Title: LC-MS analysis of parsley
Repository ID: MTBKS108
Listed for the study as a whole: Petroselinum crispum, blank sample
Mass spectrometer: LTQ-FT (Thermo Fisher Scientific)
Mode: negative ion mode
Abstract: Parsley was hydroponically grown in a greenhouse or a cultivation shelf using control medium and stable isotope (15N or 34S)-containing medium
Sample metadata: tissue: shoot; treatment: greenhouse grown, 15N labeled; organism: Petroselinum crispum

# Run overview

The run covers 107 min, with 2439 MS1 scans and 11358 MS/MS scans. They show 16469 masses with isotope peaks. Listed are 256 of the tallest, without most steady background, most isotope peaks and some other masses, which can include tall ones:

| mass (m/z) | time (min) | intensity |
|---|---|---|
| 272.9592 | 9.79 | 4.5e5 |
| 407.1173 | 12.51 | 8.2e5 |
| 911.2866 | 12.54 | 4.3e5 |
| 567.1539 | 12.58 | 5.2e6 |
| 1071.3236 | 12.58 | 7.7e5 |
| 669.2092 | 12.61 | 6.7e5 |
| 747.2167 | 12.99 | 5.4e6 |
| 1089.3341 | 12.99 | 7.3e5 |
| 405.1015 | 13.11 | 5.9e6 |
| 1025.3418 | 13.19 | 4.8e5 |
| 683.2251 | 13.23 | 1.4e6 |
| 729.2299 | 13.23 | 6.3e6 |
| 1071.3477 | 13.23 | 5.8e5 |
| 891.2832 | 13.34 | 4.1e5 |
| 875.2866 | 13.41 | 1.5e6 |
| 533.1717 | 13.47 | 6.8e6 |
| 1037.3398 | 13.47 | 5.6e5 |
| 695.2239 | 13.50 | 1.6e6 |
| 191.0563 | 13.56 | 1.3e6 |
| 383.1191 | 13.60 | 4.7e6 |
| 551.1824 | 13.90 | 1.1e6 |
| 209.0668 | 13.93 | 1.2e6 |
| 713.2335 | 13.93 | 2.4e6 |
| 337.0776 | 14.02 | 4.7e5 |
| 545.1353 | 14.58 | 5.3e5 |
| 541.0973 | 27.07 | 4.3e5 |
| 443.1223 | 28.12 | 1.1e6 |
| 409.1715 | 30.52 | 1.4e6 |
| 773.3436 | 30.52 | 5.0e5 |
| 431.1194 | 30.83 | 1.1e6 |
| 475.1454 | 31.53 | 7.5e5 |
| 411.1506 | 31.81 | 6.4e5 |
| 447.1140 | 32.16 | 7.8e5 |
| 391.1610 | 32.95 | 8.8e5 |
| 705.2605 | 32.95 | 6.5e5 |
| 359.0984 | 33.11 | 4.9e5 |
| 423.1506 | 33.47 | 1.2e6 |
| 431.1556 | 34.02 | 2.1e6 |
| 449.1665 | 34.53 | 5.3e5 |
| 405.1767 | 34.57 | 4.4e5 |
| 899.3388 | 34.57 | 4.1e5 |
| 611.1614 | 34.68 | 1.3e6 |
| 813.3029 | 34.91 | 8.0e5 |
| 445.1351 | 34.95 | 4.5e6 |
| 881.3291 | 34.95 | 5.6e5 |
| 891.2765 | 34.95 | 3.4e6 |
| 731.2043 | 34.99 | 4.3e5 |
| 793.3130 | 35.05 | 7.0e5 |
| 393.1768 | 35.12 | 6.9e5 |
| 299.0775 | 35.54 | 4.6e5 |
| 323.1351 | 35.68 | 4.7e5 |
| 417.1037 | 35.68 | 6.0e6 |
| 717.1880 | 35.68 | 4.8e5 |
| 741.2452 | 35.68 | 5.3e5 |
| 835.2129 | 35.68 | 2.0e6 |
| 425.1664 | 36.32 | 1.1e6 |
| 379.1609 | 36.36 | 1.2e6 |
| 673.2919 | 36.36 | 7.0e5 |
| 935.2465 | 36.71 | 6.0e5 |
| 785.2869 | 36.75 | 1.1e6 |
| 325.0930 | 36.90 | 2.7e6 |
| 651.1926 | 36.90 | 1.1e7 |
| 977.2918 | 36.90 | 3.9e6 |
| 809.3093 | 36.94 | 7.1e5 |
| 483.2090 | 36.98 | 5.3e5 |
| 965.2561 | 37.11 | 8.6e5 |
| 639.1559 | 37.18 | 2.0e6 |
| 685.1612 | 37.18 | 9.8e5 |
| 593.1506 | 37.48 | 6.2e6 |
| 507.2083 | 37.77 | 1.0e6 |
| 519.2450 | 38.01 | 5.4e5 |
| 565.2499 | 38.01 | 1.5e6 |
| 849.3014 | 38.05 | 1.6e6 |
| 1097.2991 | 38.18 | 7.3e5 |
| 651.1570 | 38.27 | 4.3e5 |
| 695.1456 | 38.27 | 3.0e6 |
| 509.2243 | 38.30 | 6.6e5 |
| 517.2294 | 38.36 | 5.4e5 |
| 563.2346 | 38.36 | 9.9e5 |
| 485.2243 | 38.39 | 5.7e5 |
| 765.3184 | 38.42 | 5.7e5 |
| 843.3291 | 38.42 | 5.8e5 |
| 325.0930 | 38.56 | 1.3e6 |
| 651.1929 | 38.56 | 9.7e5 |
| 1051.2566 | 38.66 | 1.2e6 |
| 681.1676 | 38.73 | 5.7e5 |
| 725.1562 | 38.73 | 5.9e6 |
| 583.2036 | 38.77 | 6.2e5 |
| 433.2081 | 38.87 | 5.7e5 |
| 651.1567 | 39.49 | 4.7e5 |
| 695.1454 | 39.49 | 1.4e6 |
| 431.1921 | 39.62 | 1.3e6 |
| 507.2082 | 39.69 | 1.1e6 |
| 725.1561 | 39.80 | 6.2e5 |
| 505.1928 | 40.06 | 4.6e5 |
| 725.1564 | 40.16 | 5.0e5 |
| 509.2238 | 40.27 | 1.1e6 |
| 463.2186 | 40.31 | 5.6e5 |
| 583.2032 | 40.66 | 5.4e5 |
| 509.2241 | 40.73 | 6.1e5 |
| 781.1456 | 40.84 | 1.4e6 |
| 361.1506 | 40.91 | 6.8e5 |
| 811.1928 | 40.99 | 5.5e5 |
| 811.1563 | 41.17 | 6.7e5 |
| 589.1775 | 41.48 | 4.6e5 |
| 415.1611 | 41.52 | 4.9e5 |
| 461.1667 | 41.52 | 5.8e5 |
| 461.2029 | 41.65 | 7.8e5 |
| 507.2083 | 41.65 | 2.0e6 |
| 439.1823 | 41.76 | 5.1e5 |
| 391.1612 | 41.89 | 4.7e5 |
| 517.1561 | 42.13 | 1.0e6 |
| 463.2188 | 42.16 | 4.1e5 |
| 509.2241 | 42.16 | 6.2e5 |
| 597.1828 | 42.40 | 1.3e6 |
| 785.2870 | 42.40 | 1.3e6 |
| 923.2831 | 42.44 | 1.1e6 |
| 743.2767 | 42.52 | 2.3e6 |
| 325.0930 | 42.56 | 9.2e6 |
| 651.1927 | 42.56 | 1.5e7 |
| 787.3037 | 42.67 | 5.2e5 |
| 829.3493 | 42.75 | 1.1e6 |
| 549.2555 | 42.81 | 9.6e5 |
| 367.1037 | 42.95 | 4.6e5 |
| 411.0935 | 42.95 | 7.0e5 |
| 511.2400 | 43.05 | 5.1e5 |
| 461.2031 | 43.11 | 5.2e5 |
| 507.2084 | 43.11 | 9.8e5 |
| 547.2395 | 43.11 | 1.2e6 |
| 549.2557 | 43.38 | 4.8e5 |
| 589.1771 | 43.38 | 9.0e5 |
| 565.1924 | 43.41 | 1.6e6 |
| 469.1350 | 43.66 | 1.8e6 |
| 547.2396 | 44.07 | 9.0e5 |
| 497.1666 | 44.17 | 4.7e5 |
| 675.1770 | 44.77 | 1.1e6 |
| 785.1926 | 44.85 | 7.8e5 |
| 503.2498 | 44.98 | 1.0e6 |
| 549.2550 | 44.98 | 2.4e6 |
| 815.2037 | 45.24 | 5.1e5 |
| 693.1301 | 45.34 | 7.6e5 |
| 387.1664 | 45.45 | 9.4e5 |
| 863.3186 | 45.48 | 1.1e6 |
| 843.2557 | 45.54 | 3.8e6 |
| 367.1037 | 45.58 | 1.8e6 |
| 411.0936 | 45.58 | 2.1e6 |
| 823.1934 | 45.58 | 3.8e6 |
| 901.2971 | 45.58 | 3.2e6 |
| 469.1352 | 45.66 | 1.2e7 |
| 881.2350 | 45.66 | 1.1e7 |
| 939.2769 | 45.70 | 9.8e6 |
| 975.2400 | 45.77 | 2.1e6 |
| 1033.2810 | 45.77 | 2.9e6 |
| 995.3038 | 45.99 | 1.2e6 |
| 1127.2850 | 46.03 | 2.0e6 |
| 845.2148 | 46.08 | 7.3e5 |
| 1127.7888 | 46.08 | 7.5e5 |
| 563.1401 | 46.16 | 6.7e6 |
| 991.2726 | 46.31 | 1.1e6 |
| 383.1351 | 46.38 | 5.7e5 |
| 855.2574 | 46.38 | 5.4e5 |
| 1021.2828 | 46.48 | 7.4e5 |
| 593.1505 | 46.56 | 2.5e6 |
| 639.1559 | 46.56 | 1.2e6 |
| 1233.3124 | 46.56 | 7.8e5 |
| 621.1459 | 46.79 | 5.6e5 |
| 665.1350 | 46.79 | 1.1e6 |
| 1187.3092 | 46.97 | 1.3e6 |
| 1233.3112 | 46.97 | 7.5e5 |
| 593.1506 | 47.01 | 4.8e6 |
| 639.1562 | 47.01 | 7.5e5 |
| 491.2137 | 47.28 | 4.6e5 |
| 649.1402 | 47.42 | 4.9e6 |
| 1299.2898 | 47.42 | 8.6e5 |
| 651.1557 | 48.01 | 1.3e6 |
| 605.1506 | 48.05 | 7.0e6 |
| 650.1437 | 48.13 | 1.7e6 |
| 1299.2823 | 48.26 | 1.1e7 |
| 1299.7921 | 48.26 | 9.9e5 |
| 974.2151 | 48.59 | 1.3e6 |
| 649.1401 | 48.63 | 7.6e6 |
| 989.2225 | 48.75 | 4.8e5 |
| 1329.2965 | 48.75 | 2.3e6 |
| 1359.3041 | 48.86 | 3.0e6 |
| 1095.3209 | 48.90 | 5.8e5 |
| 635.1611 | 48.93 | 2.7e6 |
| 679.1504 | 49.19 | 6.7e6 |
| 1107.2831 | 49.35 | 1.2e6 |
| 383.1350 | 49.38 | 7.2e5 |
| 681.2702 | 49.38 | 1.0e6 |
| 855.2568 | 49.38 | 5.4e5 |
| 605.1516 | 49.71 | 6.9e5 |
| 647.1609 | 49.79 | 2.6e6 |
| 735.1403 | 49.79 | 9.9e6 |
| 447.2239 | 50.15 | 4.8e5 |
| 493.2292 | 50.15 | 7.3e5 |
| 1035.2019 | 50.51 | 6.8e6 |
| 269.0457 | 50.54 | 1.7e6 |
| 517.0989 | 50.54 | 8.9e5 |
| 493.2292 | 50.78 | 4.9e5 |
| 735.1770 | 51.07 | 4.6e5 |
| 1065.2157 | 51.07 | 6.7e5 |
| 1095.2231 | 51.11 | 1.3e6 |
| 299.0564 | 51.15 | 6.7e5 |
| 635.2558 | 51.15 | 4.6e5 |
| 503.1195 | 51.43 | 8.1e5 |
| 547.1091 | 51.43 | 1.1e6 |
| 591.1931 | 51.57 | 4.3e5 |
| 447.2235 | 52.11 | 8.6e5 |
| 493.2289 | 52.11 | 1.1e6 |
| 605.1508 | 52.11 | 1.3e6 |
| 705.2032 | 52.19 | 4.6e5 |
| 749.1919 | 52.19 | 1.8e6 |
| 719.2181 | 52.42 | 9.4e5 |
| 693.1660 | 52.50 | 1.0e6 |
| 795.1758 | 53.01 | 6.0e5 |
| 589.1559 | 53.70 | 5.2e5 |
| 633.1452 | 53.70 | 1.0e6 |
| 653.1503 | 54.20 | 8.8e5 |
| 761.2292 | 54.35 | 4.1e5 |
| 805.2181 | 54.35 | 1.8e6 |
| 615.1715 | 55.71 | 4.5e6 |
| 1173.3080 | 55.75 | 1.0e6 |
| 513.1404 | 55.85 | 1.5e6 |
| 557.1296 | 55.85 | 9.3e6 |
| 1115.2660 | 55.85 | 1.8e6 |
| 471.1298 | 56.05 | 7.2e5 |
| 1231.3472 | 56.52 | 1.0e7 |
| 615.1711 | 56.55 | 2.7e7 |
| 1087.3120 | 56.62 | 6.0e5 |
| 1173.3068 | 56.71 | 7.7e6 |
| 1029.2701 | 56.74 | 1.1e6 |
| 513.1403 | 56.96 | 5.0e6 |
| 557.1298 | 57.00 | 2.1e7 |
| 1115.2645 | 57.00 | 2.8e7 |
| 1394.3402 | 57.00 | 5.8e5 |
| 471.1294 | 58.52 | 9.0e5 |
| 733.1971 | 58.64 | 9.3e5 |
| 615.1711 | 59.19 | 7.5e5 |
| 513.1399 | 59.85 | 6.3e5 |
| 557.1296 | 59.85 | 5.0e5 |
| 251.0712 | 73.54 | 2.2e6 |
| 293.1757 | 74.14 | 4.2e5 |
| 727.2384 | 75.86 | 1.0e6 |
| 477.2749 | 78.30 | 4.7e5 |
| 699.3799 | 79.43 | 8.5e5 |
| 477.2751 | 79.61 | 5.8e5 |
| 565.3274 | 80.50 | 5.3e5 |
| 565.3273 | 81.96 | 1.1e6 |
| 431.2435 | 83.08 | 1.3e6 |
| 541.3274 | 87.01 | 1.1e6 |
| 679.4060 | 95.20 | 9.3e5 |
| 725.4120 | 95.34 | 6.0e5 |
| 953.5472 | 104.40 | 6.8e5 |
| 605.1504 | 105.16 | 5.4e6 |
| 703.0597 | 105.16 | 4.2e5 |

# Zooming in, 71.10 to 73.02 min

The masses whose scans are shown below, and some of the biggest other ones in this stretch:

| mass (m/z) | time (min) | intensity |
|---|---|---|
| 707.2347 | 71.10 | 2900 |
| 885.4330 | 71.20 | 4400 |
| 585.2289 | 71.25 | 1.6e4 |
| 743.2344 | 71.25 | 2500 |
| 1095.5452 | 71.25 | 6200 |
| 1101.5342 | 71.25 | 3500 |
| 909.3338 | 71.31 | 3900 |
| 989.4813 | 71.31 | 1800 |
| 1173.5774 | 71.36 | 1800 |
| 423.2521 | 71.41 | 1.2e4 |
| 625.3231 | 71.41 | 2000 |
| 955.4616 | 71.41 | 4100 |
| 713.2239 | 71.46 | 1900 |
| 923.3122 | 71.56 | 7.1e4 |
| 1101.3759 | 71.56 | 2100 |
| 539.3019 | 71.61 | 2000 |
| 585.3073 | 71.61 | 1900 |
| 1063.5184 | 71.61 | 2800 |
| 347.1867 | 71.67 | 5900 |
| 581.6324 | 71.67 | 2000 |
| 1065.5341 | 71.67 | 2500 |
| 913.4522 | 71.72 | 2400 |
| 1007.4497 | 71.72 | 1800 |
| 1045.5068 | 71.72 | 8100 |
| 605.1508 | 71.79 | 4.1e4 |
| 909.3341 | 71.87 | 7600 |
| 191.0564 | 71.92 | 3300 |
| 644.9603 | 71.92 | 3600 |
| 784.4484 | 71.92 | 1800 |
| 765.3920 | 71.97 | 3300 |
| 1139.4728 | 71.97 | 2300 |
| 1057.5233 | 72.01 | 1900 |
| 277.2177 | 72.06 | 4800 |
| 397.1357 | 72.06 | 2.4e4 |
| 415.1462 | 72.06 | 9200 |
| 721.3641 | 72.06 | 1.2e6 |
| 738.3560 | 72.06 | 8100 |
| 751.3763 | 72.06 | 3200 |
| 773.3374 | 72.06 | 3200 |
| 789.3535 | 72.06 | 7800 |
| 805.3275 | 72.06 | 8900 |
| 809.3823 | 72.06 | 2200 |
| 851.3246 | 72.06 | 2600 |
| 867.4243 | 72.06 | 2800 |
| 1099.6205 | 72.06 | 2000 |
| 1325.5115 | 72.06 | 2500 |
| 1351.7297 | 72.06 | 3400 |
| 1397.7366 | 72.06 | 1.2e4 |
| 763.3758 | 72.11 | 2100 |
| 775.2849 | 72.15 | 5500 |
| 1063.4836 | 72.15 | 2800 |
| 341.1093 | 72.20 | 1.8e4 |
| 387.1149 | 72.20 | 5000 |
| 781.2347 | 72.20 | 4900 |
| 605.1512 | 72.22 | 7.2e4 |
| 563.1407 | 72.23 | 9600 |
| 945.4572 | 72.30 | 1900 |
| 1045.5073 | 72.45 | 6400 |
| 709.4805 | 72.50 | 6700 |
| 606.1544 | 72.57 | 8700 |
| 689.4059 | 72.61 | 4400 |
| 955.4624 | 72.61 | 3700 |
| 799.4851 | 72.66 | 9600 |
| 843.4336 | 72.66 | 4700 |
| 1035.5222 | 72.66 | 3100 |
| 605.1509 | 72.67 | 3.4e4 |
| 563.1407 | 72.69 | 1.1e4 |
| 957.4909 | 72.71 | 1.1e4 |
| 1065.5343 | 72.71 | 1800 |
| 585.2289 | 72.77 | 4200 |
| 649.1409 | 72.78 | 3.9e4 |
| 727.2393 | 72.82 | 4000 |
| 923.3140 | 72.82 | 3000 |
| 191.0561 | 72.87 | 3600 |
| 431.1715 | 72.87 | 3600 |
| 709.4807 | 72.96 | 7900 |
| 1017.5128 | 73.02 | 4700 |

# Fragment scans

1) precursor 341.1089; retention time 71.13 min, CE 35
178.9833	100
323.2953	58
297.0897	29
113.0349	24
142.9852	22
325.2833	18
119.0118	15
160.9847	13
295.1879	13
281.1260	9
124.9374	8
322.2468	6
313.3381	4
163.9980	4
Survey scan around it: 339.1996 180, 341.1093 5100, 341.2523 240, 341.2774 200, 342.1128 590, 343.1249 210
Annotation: Best ion formula, uncertain: C12H21O11-. Much of the strong signal is not assigned to this ion.

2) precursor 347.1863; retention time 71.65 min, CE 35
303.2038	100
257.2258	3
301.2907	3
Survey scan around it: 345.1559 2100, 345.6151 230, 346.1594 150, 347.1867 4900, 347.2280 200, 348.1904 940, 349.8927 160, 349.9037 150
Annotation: Composition C20H27O5-; not identified further. This scan alone may not settle the call. Much of the strong signal is not assigned to this ion.

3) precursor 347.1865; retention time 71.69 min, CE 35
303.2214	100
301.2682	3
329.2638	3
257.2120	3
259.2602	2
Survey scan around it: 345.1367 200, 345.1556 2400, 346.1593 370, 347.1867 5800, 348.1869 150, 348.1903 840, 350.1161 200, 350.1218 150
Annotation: Composition C20H27O5-; not identified further. This scan alone may not settle the call. Much of the strong signal is not assigned to this ion.

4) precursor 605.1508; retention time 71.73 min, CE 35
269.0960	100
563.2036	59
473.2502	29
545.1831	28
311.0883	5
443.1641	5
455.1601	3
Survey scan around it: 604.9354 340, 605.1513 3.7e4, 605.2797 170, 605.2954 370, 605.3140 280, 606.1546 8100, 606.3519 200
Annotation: Best ion formula, uncertain: C28H29O15-. This scan alone may not settle the call. Much of the strong signal is not assigned to this ion.

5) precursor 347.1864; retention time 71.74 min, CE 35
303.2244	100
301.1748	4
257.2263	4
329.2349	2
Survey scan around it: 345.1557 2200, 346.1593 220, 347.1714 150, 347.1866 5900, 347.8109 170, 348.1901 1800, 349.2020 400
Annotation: Composition C20H27O5-; not identified further. This scan alone may not settle the call. Much of the strong signal is not assigned to this ion.

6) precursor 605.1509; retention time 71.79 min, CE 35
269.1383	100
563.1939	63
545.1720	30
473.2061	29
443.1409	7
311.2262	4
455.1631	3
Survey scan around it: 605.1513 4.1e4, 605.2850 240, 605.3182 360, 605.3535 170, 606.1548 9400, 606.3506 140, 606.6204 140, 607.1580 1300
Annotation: Best ion formula, uncertain: C28H29O15-. This scan alone may not settle the call. Much of the strong signal is not assigned to this ion.

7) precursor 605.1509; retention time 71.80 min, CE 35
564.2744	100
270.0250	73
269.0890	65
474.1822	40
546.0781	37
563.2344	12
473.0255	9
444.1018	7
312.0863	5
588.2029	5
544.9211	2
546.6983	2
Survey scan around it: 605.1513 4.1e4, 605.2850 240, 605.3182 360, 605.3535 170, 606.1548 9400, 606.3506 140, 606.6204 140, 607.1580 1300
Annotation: Best ion formula, uncertain: C28H29O15-. This scan alone may not settle the call. Much of the strong signal is not assigned to this ion.

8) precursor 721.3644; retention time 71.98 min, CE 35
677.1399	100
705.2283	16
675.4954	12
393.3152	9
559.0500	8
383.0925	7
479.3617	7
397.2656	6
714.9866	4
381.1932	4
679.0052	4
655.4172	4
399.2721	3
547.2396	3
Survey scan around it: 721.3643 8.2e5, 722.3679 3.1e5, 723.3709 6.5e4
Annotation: Best ion formula, uncertain: C34H57O16-. Much of the strong signal is not assigned to this ion.

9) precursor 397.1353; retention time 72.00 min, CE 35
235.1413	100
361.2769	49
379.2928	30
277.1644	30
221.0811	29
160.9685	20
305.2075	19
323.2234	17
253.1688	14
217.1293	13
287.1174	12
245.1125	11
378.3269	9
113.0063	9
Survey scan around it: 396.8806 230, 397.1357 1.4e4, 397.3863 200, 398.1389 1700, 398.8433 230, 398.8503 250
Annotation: Best ion formula, uncertain: C15H25O12-. This scan alone may not settle the call. Much of the strong signal is not assigned to this ion.

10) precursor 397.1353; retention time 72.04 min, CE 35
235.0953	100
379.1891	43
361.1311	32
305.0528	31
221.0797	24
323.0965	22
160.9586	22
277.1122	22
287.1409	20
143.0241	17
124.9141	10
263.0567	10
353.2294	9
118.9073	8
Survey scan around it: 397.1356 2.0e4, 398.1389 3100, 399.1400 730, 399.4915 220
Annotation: Best ion formula, uncertain: C15H25O12-. This scan alone may not settle the call. Much of the strong signal is not assigned to this ion.

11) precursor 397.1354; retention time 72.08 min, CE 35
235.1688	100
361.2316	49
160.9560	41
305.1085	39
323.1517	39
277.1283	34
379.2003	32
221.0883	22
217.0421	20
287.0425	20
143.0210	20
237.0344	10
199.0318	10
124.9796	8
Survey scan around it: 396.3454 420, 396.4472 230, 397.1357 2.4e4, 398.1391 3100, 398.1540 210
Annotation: Best ion formula, uncertain: C15H25O12-. This scan alone may not settle the call. Much of the strong signal is not assigned to this ion.

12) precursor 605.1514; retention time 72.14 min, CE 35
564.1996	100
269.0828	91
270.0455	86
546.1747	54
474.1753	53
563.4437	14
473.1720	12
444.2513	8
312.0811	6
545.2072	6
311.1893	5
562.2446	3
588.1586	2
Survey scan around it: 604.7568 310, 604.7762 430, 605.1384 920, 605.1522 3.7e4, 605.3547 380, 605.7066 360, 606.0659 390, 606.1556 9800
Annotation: Best ion formula, uncertain: C28H29O15-. This scan alone may not settle the call. Much of the strong signal is not assigned to this ion.

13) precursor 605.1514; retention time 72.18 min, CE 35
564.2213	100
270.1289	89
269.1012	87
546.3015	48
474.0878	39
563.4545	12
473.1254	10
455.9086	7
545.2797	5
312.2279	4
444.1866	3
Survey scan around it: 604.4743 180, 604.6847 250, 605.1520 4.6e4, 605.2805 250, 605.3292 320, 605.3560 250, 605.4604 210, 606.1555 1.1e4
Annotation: Best ion formula, uncertain: C28H29O15-. This scan alone may not settle the call. Much of the strong signal is not assigned to this ion.

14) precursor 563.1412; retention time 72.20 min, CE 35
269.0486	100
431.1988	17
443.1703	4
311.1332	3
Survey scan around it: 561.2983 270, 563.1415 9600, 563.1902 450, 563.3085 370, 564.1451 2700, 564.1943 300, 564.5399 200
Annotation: Best ion formula, uncertain: C26H27O14-. This scan alone may not settle the call. Much of the strong signal is not assigned to this ion.

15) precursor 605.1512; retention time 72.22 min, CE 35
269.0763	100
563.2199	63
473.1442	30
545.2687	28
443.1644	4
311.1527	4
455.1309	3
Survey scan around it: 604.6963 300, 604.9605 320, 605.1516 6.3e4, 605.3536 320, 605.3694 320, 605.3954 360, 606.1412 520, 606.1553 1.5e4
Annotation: Best ion formula, uncertain: C28H29O15-. Much of the strong signal is not assigned to this ion.

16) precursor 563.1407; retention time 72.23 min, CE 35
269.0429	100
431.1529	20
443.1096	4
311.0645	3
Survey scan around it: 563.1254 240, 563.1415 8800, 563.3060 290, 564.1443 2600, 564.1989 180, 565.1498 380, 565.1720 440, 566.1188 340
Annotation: Best ion formula, uncertain: C26H27O14-. This scan alone may not settle the call.

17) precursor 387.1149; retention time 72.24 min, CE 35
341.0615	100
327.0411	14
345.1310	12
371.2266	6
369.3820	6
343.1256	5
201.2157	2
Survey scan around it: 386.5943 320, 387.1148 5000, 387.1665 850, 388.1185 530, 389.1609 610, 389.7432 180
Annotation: Candidate ion formulas, none certain: C14H19N4O9-, score 0.08.

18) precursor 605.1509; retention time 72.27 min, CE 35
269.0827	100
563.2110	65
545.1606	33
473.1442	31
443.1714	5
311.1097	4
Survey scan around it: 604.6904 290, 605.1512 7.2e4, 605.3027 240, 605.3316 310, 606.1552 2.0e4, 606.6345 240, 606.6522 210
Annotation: Best ion formula, uncertain: C28H29O15-. Estimated probability 0.65.
Peaks:
  269.0827 = C16H13O4-
  443.1714 = C24H27O8-
  473.1442 = C24H25O10-

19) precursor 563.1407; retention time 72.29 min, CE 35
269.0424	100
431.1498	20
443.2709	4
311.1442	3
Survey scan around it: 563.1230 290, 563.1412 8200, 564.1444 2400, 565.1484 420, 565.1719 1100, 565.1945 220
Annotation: Best ion formula, uncertain: C26H27O14-. This scan alone may not settle the call. Much of the strong signal is not assigned to this ion.

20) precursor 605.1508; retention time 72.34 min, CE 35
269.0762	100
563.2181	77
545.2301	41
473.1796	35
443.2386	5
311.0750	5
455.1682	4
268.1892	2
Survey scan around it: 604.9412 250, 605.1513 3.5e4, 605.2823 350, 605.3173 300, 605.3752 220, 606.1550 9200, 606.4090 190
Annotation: Best ion formula, uncertain: C28H29O15-. This scan alone may not settle the call. Much of the strong signal is not assigned to this ion.

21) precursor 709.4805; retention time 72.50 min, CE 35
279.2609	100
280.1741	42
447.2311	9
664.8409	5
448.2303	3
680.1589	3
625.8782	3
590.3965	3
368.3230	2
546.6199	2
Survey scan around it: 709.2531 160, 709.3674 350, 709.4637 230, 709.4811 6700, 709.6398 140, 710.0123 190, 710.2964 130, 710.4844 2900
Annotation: Best ion formula, uncertain: C40H70O8P-. This scan alone may not settle the call. Much of the strong signal is not assigned to this ion.

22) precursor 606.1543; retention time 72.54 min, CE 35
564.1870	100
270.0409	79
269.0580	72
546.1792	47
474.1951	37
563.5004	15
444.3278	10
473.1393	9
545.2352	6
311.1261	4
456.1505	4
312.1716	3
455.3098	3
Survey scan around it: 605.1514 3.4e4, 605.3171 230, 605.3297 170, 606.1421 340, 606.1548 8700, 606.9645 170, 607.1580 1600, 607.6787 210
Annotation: Best ion formula, uncertain: C28H29O15-. The selected precursor is its M+1 isotope peak.

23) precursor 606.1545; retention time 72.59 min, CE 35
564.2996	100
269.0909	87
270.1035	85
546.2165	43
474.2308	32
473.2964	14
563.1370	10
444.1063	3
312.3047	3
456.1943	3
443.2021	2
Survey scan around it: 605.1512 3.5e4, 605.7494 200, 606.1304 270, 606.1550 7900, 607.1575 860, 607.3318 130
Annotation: Best ion formula, uncertain: C28H29O15-. The selected precursor is its M+1 isotope peak.

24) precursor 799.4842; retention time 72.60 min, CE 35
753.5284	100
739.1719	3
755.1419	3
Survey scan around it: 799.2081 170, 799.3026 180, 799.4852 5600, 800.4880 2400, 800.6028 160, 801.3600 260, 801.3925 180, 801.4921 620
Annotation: Best ion formula, uncertain: C42H71O14-. Much of the strong signal is not assigned to this ion.

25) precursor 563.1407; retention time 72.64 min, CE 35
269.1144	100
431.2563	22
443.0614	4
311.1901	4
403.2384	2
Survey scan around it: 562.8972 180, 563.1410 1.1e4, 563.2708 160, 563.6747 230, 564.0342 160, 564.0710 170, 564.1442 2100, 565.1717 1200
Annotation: Composition C26H27O14-; not identified further. This scan alone may not settle the call. Much of the strong signal is not assigned to this ion.

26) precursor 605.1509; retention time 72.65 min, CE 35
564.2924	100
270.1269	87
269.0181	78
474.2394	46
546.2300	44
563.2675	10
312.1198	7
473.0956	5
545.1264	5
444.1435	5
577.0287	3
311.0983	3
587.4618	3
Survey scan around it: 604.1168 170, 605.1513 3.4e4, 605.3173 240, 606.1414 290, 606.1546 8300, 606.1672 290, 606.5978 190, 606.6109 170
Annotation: Best ion formula, uncertain: C28H29O15-. This scan alone may not settle the call. Much of the strong signal is not assigned to this ion.

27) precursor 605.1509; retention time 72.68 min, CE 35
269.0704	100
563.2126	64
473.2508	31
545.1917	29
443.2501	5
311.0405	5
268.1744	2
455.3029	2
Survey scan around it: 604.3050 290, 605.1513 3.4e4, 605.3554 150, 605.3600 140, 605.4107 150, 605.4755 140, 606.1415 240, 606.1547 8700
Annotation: Best ion formula, uncertain: C28H29O15-. Much of the strong signal is not assigned to this ion.

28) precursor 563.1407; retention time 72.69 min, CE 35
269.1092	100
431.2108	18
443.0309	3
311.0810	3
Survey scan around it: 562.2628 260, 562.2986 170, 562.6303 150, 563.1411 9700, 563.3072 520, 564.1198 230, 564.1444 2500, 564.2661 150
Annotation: Composition C26H27O14-; not identified further. This scan alone may not settle the call. Much of the strong signal is not assigned to this ion.

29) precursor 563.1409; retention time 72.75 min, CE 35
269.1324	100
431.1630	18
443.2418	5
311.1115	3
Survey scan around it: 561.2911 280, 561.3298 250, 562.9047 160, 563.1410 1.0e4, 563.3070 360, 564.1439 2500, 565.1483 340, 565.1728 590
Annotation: Ion C26H27O14-, likely [M-H]- of C26H28O14; structure open. This scan alone may not settle the call. Estimated probability 0.74.
Peaks:
  269.1324 = C21H17-

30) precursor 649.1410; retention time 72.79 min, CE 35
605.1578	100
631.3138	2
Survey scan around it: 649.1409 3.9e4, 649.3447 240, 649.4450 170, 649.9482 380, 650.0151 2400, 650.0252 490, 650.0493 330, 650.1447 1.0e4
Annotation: Candidate ion formulas, none certain: C22H34O20P-, score 0.19.

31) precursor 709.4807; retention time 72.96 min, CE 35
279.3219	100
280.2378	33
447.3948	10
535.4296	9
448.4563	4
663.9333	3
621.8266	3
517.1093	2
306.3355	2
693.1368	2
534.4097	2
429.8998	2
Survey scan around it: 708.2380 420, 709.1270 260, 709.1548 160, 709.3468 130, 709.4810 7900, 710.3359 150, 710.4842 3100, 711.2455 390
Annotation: Best ion formula, uncertain: C40H70O8P-. This scan alone may not settle the call. Much of the strong signal is not assigned to this ion.

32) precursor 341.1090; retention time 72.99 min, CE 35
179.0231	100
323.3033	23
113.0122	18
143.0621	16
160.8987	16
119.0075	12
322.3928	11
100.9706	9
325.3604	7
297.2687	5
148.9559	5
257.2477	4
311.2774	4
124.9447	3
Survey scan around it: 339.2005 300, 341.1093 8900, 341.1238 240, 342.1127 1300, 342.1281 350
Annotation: Candidate ion formulas, none certain: C13H17N4O7-, score 0.10.

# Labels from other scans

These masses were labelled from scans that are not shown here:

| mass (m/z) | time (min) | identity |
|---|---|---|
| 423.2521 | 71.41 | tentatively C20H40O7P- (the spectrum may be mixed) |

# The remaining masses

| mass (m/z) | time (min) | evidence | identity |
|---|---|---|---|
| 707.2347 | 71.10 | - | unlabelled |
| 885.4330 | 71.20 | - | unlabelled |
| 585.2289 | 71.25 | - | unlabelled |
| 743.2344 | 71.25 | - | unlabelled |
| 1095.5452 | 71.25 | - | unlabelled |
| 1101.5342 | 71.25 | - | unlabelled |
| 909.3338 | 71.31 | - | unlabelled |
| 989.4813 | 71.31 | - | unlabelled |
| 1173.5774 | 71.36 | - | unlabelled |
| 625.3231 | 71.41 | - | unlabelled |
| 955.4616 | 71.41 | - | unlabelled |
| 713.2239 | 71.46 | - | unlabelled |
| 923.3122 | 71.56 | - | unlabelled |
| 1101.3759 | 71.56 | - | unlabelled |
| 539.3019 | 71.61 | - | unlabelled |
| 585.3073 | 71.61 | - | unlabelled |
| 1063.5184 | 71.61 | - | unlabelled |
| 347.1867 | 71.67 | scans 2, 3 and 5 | probably C20H27O5- (the spectrum may be mixed) |
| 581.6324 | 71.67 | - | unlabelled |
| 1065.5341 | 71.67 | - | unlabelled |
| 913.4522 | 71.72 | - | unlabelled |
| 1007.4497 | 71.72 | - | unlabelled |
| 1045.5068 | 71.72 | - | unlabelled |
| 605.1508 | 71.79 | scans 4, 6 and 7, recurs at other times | tentatively C28H29O15- (the spectrum may be mixed) (perhaps background, or a peak's tail) |
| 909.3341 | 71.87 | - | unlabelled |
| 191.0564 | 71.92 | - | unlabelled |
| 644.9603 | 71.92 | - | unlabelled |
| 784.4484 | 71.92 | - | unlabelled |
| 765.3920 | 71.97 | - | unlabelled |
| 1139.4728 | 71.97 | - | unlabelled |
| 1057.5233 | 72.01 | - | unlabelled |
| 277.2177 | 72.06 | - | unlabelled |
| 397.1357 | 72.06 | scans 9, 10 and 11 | tentatively C15H25O12- (the spectrum may be mixed) |
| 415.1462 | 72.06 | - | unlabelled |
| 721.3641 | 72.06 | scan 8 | tentatively C34H57O16- (the spectrum may be mixed), which with 738.3560, 789.3535 and 1351.7297 fits [M+HCOO]- of C33H56O14 |
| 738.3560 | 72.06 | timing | probably [M+NO3]- of the molecule that gives 721.3641 (tentatively C33H56O14) |
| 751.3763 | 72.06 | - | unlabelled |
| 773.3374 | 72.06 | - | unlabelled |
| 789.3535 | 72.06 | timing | probably [M+HCOO+HCOONa]- of the molecule that gives 721.3641 (tentatively C33H56O14) |
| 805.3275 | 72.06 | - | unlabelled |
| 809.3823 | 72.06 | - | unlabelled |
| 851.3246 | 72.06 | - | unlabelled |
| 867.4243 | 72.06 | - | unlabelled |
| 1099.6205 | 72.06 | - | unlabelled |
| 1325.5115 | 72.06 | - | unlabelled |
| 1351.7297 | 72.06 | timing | probably [2M-H]- of the molecule that gives 721.3641 (tentatively C33H56O14) |
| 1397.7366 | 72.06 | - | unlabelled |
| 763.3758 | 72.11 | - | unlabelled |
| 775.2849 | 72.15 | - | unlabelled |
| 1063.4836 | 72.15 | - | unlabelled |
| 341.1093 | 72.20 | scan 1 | tentatively C12H21O11- (the spectrum may be mixed) |
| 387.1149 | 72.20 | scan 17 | unlabelled |
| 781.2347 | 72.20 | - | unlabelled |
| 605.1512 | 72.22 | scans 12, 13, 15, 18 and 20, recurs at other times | tentatively C28H29O15- (the spectrum may be mixed) (perhaps background, or a peak's tail) |
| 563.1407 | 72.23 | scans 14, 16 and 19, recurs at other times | tentatively C26H27O14- (the spectrum may be mixed) (perhaps background, or a peak's tail) |
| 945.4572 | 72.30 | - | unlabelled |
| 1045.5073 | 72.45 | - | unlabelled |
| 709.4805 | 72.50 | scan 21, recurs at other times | tentatively C40H70O8P- (the spectrum may be mixed) (perhaps background, or a peak's tail) |
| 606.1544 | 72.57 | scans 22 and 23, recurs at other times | perhaps an isotope peak of C28H29O15- (perhaps background, or a peak's tail) |
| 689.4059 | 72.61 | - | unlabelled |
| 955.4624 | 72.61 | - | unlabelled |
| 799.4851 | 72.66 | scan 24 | tentatively C42H71O14- (the spectrum may be mixed) |
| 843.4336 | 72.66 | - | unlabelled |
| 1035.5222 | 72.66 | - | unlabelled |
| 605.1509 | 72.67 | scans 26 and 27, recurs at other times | tentatively C28H29O15- (the spectrum may be mixed) (perhaps background, or a peak's tail) |
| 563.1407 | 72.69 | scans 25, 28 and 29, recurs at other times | probably C26H28O14 [M-H]- (perhaps background, or a peak's tail) |
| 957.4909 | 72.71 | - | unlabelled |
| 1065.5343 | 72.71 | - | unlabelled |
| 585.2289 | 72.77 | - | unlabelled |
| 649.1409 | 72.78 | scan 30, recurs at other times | unlabelled (perhaps background, or a peak's tail) |
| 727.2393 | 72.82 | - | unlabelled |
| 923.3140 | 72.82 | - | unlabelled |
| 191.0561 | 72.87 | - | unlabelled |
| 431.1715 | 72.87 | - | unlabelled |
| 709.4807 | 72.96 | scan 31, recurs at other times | tentatively C40H70O8P- (the spectrum may be mixed) (perhaps background, or a peak's tail) |
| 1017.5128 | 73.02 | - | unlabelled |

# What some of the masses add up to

- At 72.06 min, 4 masses probably come from one molecule, C33H56O14: 721.3641 [M+HCOO]-, 738.3560 [M+NO3]-, 789.3535 [M+HCOO+HCOONa]- and 1351.7297 [2M-H]-.